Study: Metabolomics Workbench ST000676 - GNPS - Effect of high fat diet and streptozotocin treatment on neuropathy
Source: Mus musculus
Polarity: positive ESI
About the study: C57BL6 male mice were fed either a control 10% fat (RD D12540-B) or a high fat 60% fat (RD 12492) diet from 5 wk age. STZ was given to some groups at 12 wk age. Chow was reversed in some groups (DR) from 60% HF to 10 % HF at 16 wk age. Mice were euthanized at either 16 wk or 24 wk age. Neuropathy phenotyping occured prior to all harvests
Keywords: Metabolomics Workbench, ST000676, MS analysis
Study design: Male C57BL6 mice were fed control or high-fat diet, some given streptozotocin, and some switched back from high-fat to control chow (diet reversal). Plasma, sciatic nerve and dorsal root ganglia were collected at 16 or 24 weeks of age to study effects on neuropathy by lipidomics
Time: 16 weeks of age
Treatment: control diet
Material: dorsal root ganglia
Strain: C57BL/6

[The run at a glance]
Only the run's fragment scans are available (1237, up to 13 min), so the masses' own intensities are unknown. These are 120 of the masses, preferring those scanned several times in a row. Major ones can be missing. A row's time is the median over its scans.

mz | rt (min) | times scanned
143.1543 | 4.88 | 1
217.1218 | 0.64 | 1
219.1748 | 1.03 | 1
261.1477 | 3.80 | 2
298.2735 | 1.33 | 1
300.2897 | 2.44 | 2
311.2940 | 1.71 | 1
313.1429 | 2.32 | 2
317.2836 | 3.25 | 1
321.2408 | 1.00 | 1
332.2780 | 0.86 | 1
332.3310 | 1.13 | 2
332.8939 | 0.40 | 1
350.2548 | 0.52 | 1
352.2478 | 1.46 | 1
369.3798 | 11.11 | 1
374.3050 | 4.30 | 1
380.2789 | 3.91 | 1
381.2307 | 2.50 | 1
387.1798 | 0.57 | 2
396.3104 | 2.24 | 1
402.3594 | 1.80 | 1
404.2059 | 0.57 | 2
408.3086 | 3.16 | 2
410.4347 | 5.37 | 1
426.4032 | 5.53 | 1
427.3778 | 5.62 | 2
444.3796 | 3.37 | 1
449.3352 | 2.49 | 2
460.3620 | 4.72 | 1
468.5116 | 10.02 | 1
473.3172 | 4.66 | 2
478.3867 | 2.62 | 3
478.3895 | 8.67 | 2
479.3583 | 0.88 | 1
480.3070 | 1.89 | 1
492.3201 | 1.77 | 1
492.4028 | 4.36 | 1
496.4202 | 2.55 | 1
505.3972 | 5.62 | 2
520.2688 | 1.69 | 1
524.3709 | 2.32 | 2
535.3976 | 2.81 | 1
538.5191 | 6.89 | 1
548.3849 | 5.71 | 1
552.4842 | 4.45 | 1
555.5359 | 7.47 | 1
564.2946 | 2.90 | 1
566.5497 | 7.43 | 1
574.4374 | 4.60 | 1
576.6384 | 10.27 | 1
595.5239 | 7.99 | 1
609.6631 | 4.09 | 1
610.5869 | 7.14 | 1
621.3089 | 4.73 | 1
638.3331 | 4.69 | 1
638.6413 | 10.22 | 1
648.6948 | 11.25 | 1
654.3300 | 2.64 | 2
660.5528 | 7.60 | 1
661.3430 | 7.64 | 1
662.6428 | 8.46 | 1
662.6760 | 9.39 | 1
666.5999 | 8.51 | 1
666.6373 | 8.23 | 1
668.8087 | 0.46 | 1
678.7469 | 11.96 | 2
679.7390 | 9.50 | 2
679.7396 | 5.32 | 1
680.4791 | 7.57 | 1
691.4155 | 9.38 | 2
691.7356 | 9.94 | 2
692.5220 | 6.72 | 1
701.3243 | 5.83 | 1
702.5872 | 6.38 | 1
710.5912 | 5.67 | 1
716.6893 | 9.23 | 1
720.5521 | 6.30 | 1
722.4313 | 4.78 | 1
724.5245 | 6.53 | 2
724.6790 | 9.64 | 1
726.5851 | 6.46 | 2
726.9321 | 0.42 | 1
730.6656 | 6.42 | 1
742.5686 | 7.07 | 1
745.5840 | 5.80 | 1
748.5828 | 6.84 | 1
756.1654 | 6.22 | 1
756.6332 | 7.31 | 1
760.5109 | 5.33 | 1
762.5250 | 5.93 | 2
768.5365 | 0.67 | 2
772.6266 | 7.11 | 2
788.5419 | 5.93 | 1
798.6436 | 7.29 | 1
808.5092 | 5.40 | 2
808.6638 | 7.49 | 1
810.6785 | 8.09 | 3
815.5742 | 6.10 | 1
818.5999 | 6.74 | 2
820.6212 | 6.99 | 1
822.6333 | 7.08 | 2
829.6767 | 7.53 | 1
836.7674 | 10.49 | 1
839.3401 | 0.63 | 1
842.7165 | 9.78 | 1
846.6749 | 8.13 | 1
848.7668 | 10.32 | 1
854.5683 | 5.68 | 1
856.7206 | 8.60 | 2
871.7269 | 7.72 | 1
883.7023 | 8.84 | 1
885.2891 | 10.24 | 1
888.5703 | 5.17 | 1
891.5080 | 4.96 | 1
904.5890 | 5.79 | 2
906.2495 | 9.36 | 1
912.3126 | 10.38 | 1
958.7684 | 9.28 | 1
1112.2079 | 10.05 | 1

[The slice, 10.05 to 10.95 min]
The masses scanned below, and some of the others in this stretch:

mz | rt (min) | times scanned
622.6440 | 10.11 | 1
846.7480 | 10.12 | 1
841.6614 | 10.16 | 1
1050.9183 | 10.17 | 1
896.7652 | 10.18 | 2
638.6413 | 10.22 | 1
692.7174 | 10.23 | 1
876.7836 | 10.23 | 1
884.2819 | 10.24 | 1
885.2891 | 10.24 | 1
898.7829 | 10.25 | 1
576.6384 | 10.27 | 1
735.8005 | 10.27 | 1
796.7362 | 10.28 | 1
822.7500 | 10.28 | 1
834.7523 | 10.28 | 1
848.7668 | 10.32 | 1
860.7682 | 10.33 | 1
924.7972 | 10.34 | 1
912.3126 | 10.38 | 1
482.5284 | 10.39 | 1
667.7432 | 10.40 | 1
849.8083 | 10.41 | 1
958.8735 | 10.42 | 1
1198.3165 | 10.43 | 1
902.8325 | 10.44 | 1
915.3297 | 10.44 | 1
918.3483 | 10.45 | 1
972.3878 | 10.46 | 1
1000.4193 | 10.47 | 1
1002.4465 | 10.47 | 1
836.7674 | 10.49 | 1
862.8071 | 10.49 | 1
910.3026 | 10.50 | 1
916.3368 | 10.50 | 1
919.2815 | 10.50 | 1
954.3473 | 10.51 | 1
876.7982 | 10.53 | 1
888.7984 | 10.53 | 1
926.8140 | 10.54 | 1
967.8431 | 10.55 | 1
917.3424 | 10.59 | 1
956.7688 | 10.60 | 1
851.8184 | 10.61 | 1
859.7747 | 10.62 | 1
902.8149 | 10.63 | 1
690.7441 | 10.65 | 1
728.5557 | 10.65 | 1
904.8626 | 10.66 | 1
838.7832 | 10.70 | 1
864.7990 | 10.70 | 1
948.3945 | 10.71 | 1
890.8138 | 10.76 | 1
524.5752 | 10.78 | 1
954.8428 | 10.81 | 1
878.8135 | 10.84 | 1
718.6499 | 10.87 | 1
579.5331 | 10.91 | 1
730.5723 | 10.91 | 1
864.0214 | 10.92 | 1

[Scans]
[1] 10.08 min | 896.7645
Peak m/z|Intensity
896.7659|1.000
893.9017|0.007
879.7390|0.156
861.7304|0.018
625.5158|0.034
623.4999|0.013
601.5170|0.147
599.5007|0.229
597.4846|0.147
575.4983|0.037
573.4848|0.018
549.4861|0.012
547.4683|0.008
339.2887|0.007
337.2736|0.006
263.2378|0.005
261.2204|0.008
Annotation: triacylglycerol; TG 54:6; C57H98O6; [M+NH4]+. Only the total of carbons and double bonds is known.
Peak assignments:
- 896.7659 C57H102NO6+ precursor
- 879.7390 C57H99O6+ (loss of NH3)
- 861.7304 C57H97O5+ (loss of H2O + NH3)
- 625.5158 C41H69O4+
- 623.4999 C41H67O4+
- 601.5170 C39H69O4+
- 599.5007 C39H67O4+
- 597.4846 C39H65O4+
- 573.4848 C37H65O4+
- 549.4861 C35H65O4+

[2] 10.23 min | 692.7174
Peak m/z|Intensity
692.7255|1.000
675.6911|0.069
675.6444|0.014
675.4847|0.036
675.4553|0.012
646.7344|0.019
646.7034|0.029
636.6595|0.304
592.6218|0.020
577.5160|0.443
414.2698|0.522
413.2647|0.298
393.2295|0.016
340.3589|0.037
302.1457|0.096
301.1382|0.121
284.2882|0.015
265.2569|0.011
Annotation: Losses from the precursor: NH3 to 675.6911, C4H8 to 636.6595. Formula: undetermined. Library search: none.

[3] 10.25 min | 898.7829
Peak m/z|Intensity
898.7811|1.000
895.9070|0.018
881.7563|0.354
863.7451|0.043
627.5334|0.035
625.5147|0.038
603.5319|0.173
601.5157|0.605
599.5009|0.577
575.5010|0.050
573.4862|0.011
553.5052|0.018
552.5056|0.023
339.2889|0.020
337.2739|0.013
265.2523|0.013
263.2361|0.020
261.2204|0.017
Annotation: triacylglycerol; TG 54:5; C57H100O6; [M+NH4]+. Only the total of carbons and double bonds is known.
Peak assignments:
- 898.7811 C57H104NO6+ precursor
- 881.7563 C57H101O6+ (loss of NH3)
- 863.7451 C57H99O5+ (loss of H2O + NH3)
- 627.5334 C41H71O4+
- 603.5319 C39H71O4+
- 601.5157 C39H69O4+
- 599.5009 C39H67O4+
- 575.5010 C37H67O4+

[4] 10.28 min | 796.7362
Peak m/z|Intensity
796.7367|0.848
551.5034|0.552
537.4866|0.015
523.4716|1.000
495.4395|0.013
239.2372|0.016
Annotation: Lipid: TG 46:0 (C49H94O6, [M+NH4]+). Sum composition; the individual chains are not resolved.
Peak assignments:
- 796.7367 C49H98NO6+ precursor
- 551.5034 C35H67O4+
- 523.4716 C33H63O4+

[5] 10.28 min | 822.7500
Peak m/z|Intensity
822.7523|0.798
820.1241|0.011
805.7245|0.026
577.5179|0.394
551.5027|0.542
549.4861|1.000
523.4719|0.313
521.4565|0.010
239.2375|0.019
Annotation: Level 3: TG 48:1 | C51H96O6 | [M+NH4]+. Only the total of carbons and double bonds is known.
Peak assignments:
- 822.7523 C51H100NO6+ precursor
- 577.5179 C37H69O4+
- 551.5027 C35H67O4+
- 549.4861 C35H65O4+
- 523.4719 C33H63O4+

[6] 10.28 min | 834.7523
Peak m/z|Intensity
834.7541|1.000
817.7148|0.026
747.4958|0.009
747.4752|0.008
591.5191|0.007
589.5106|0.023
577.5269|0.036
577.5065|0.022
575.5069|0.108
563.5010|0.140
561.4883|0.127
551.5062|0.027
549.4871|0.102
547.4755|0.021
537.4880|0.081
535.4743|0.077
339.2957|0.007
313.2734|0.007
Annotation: Level 3: TG 49:2 | C52H96O6 | [M+NH4]+.
Peak assignments:
- 834.7541 C52H100NO6+ precursor
- 589.5106 C37H67NO4+•
- 577.5065 C36H67NO4+•
- 575.5069 C37H67O4+
- 563.5010 C36H67O4+
- 561.4883 C36H65O4+
- 551.5062 C35H67O4+
- 549.4871 C35H65O4+
- 547.4755 C35H63O4+
- 537.4880 C34H65O4+
- 535.4743 C34H63O4+
- 313.2734 C19H37O3+

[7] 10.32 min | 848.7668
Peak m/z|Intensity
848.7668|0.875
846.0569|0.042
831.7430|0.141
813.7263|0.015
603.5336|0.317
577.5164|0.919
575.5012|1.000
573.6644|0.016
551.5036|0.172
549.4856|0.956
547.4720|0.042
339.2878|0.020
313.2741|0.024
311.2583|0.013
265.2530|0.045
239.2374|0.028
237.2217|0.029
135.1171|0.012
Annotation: [M+NH4]+ of TG 50:2, C53H98O6 (rule-based lipid annotation). Sum composition; the individual chains are not resolved.
Peak assignments:
- 848.7668 C53H102NO6+ precursor
- 831.7430 C53H99O6+ (loss of NH3)
- 603.5336 C39H71O4+
- 577.5164 C37H69O4+
- 575.5012 C37H67O4+
- 551.5036 C35H67O4+
- 549.4856 C35H65O4+
- 547.4720 C35H63O4+
- 265.2530 C18H33O+

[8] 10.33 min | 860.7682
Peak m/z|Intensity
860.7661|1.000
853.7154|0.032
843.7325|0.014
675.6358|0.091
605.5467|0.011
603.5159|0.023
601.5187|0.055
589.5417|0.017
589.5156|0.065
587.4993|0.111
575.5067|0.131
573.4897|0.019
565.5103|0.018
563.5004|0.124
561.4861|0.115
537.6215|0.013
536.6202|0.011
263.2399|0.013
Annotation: [M+NH4]+ of TG 51:3, C54H98O6 (rule-based lipid annotation). Only the total of carbons and double bonds is known.
Peak assignments:
- 860.7661 C54H102NO6+ precursor
- 605.5467 C39H73O4+
- 601.5187 C39H69O4+
- 589.5417 C35H73O6+
- 589.5156 C38H69O4+
- 575.5067 C37H67O4+
- 573.4897 C37H65O4+
- 563.5004 C36H67O4+
- 561.4861 C36H65O4+

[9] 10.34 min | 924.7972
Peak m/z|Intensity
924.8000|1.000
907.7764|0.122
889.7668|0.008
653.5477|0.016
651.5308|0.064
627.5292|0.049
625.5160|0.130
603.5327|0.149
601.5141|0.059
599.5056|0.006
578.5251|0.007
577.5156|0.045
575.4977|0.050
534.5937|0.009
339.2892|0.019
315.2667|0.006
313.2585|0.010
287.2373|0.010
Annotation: triacylglycerol; TG 56:6; C59H102O6; [M+NH4]+. Only the total of carbons and double bonds is known.
Peak assignments:
- 924.8000 C59H106NO6+ precursor
- 907.7764 C59H103O6+ (loss of NH3)
- 889.7668 C59H101O5+ (loss of H2O + NH3)
- 653.5477 C43H73O4+
- 651.5308 C43H71O4+
- 625.5160 C41H69O4+
- 603.5327 C39H71O4+
- 599.5056 C39H67O4+
- 577.5156 C37H69O4+
- 339.2892 C21H39O3+
- 315.2667 C22H35O+
- 287.2373 C20H31O+

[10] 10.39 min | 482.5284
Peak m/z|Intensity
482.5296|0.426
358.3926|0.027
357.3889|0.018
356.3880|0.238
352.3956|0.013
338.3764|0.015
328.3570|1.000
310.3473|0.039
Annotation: Ion formula C32H68NO+; adduct and structure open.
Peak assignments:
- 482.5296 C32H68NO+ precursor
- 356.3880 C23H50NO+
- 328.3570 C21H46NO+

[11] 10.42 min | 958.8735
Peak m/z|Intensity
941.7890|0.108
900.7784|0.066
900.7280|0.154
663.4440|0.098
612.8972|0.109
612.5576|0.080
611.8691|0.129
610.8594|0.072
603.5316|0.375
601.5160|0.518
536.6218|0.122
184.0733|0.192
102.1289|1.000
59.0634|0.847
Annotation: Ion formula C61H116NO6+; adduct and structure open. Likely class: Glycerolipids.
Peak assignments:
- 612.5576 C37H74NO5+
- 603.5316 C39H71O4+
- 601.5160 C39H69O4+

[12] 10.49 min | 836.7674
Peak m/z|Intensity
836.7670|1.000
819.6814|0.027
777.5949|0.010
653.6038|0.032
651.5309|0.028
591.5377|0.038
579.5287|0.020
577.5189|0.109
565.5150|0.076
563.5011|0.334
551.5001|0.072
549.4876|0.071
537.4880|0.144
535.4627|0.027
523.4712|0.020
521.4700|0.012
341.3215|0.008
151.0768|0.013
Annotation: [M+NH4]+ of TG 49:1, C52H98O6 (rule-based lipid annotation). Sum composition; the individual chains are not resolved.
Peak assignments:
- 836.7670 C52H102NO6+ precursor
- 591.5377 C38H71O4+
- 577.5189 C37H69O4+
- 563.5011 C36H67O4+
- 551.5001 C35H67O4+
- 549.4876 C35H65O4+
- 537.4880 C34H65O4+
- 523.4712 C33H63O4+

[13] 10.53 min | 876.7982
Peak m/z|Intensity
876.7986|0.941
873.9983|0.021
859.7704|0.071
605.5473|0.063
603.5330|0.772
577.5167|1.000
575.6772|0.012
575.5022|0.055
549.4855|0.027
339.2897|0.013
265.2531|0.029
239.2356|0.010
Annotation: triacylglycerol; TG 52:2; C55H102O6; [M+NH4]+. Sum composition; the individual chains are not resolved.
Peak assignments:
- 876.7986 C55H106NO6+ precursor
- 859.7704 C55H103O6+ (loss of NH3)
- 605.5473 C39H73O4+
- 603.5330 C39H71O4+
- 577.5167 C37H69O4+
- 575.5022 C37H67O4+

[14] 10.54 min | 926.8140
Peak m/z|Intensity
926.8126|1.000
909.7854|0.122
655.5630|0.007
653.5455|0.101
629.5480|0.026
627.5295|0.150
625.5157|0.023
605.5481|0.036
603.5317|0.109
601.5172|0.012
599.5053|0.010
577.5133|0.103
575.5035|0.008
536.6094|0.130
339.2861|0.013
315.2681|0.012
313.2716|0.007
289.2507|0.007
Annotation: Lipid: TG 56:5 (C59H104O6, [M+NH4]+).
Peak assignments:
- 926.8126 C59H108NO6+ precursor
- 909.7854 C59H105O6+ (loss of NH3)
- 655.5630 C43H75O4+
- 629.5480 C41H73O4+
- 625.5157 C41H69O4+
- 605.5481 C39H73O4+
- 603.5317 C39H71O4+
- 601.5172 C39H69O4+
- 599.5053 C39H67O4+
- 575.5035 C37H67O4+
- 315.2681 C22H35O+

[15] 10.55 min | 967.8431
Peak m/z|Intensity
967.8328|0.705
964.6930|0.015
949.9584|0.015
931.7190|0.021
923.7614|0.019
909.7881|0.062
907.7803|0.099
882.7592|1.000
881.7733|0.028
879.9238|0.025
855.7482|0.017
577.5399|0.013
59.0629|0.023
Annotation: Ion formula C61H111N2O6+; adduct and structure open. This ion alone may not settle the call.
Peak assignments:
- 967.8328 C61H111N2O6+ precursor
- 909.7881 C59H105O6+ (loss of C2H6N2)
- 907.7803 C59H103O6+ (loss of C2H8N2)
- 882.7592 C56H100NO6+ (loss of C5H11N)

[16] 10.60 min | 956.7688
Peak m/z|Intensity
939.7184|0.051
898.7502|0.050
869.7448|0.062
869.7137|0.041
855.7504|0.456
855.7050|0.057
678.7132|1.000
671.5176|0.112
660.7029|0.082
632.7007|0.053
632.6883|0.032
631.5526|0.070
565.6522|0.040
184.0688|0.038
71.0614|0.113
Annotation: Tentative composition C62H102NO6+.
Peak assignments:
- 855.7504 C58H97NO3+•
- 855.7050 C61H91O2+
- 678.7132 C45H92NO2+
- 660.7029 C45H90NO+

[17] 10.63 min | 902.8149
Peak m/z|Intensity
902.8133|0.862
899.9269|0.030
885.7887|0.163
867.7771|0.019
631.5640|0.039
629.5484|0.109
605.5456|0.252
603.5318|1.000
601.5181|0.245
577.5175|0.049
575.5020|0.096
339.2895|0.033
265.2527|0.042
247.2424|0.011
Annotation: Level 3: TG 54:3 | C57H104O6 | [M+NH4]+.
Peak assignments:
- 902.8133 C57H108NO6+ precursor
- 885.7887 C57H105O6+ (loss of NH3)
- 629.5484 C41H73O4+
- 603.5318 C39H71O4+
- 601.5181 C39H69O4+
- 577.5175 C37H69O4+
- 575.5020 C37H67O4+
- 265.2527 C18H33O+

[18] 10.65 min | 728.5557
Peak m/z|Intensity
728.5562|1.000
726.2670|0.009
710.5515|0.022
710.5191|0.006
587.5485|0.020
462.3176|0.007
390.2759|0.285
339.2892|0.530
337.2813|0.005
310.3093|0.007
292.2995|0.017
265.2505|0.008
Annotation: Likely formula C41H78NO7P ([M+H]+, ion C41H79NO7P+). Likely class: Glycerophospholipids.
Peak assignments:
- 728.5562 C41H79NO7P+ precursor
- 710.5515 C41H77NO6P+ (loss of H2O)
- 390.2759 C20H41NO4P+
- 339.2892 C21H39O3+

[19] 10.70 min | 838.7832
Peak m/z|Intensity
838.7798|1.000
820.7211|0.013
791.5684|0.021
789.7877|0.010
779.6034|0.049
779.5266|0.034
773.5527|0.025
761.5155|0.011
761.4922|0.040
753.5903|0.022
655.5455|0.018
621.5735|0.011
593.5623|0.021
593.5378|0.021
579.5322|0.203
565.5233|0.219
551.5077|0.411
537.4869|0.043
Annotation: triacylglycerol; TG 49:0; C52H100O6; [M+NH4]+.
Peak assignments:
- 838.7798 C52H104NO6+ precursor
- 579.5322 C37H71O4+
- 537.4869 C34H65O4+

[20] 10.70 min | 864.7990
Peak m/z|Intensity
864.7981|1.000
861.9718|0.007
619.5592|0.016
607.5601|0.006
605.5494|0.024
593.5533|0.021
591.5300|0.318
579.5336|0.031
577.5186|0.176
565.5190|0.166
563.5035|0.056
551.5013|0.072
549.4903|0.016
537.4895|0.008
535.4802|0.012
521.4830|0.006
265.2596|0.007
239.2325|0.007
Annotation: triacylglycerol; TG 51:1; C54H102O6; [M+NH4]+.
Peak assignments:
- 864.7981 C54H106NO6+ precursor
- 605.5494 C39H73O4+
- 593.5533 C38H73O4+
- 579.5336 C37H71O4+
- 577.5186 C37H69O4+
- 565.5190 C36H69O4+
- 563.5035 C36H67O4+
- 551.5013 C35H67O4+
- 549.4903 C35H65O4+

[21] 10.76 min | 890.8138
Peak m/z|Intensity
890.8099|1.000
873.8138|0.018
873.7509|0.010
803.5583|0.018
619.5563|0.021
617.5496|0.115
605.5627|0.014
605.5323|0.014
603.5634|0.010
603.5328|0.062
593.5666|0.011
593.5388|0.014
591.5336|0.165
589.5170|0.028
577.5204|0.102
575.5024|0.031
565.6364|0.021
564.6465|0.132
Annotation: Formula only (level 4): ion C56H108NO6+; adduct uncertain.
Peak assignments:
- 890.8099 C56H108NO6+ precursor
- 873.8138 C56H107NO5+•
- 617.5496 C40H73O4+
- 603.5328 C39H71O4+
- 591.5336 C38H71O4+
- 589.5170 C38H69O4+
- 577.5204 C37H69O4+
- 575.5024 C37H67O4+
- 564.6465 C39H82N+

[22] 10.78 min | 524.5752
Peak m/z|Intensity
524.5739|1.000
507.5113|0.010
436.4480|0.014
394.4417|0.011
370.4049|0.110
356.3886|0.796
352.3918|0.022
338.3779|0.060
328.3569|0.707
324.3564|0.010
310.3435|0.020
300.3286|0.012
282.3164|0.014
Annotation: Ion formula C35H74NO+; adduct and structure open. Likely class: Organonitrogen compounds.
Peak assignments:
- 524.5739 C35H74NO+ precursor
- 370.4049 C24H52NO+
- 356.3886 C23H50NO+
- 338.3779 C23H48N+
- 328.3569 C21H46NO+

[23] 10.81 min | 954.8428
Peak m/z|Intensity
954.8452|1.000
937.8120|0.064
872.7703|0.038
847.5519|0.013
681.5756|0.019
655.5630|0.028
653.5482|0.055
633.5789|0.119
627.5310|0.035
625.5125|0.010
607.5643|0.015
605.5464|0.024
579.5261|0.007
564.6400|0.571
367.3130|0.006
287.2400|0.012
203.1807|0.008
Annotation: [M+NH4]+ of TG 58:5, C61H108O6 (rule-based lipid annotation).
Peak assignments:
- 954.8452 C61H112NO6+ precursor
- 872.7703 C55H102NO6+ (loss of C6H10)
- 655.5630 C43H75O4+
- 653.5482 C43H73O4+
- 633.5789 C41H77O4+
- 627.5310 C41H71O4+

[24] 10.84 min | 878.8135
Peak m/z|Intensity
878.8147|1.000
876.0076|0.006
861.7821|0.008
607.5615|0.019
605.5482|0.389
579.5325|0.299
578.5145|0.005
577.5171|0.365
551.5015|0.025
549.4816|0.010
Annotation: [M+NH4]+ of TG 52:1, C55H104O6 (rule-based lipid annotation).
Peak assignments:
- 878.8147 C55H108NO6+ precursor
- 605.5482 C39H73O4+
- 579.5325 C37H71O4+
- 577.5171 C37H69O4+
- 551.5015 C35H67O4+

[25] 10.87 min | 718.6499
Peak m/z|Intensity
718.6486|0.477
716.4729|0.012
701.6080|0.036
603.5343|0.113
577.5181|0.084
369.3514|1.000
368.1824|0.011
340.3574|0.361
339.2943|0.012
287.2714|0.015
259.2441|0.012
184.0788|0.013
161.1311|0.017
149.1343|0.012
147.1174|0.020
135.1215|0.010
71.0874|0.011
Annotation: Ion formula C49H84NO2+; adduct and structure open. Likely class: Steroids and steroid derivatives.
Peak assignments:
- 718.6486 C49H84NO2+ precursor
- 603.5343 C42H69NO+•
- 369.3514 C27H45+
- 340.3574 C22H46NO+

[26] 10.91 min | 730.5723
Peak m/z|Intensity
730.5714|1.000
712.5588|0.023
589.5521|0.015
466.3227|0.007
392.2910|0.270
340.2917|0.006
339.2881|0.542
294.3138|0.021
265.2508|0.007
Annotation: Ion formula C41H81NO7P+; adduct and structure open. Likely class: Glycerophospholipids.
Peak assignments:
- 730.5714 C41H81NO7P+ precursor
- 392.2910 C20H43NO4P+
- 339.2881 C21H39O3+

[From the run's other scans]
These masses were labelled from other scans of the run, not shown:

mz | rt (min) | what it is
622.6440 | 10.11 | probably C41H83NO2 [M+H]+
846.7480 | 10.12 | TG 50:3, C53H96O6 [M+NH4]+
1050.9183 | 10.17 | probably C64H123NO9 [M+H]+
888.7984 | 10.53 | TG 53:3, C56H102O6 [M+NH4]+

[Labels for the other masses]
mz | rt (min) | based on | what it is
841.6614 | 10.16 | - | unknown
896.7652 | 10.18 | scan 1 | TG 54:6, C57H98O6 [M+NH4]+
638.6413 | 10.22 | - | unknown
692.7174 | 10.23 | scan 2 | unknown
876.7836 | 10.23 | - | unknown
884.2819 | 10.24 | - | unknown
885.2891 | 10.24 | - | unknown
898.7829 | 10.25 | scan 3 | TG 54:5, C57H100O6 [M+NH4]+
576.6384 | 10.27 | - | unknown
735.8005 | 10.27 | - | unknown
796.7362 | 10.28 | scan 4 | TG 46:0, C49H94O6 [M+NH4]+
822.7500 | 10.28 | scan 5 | TG 48:1, C51H96O6 [M+NH4]+
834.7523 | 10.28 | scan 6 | TG 49:2, C52H96O6 [M+NH4]+
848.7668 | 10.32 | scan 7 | TG 50:2, C53H98O6 [M+NH4]+
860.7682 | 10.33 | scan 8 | TG 51:3, C54H98O6 [M+NH4]+
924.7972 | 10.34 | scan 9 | TG 56:6, C59H102O6 [M+NH4]+
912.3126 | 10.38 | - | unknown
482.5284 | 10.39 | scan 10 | C32H68NO+
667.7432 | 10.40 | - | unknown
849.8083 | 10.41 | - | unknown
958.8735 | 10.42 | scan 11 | C61H116NO6+
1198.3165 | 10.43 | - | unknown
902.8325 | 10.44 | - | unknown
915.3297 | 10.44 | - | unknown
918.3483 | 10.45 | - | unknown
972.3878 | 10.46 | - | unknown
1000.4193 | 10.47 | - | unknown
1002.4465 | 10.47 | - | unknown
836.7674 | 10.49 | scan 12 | TG 49:1, C52H98O6 [M+NH4]+
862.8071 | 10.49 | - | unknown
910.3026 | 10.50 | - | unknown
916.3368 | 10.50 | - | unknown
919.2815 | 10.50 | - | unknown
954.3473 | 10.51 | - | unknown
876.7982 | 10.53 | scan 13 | TG 52:2, C55H102O6 [M+NH4]+
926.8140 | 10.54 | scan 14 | TG 56:5, C59H104O6 [M+NH4]+
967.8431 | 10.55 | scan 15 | probably C61H111N2O6+
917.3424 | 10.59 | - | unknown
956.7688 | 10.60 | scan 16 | tentatively C62H102NO6+
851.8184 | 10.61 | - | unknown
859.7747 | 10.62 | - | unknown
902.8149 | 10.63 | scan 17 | TG 54:3, C57H104O6 [M+NH4]+
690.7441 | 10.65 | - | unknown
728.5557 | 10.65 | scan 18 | probably C41H78NO7P [M+H]+
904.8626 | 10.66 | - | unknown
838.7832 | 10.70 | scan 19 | TG 49:0, C52H100O6 [M+NH4]+
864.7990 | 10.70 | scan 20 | TG 51:1, C54H102O6 [M+NH4]+
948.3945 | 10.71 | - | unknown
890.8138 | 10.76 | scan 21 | C56H108NO6+
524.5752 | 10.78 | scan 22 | C35H74NO+
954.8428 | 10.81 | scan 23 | TG 58:5, C61H108O6 [M+NH4]+
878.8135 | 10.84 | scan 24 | TG 52:1, C55H104O6 [M+NH4]+
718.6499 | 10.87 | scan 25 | C49H84NO2+
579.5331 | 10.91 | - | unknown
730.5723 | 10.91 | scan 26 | C41H81NO7P+
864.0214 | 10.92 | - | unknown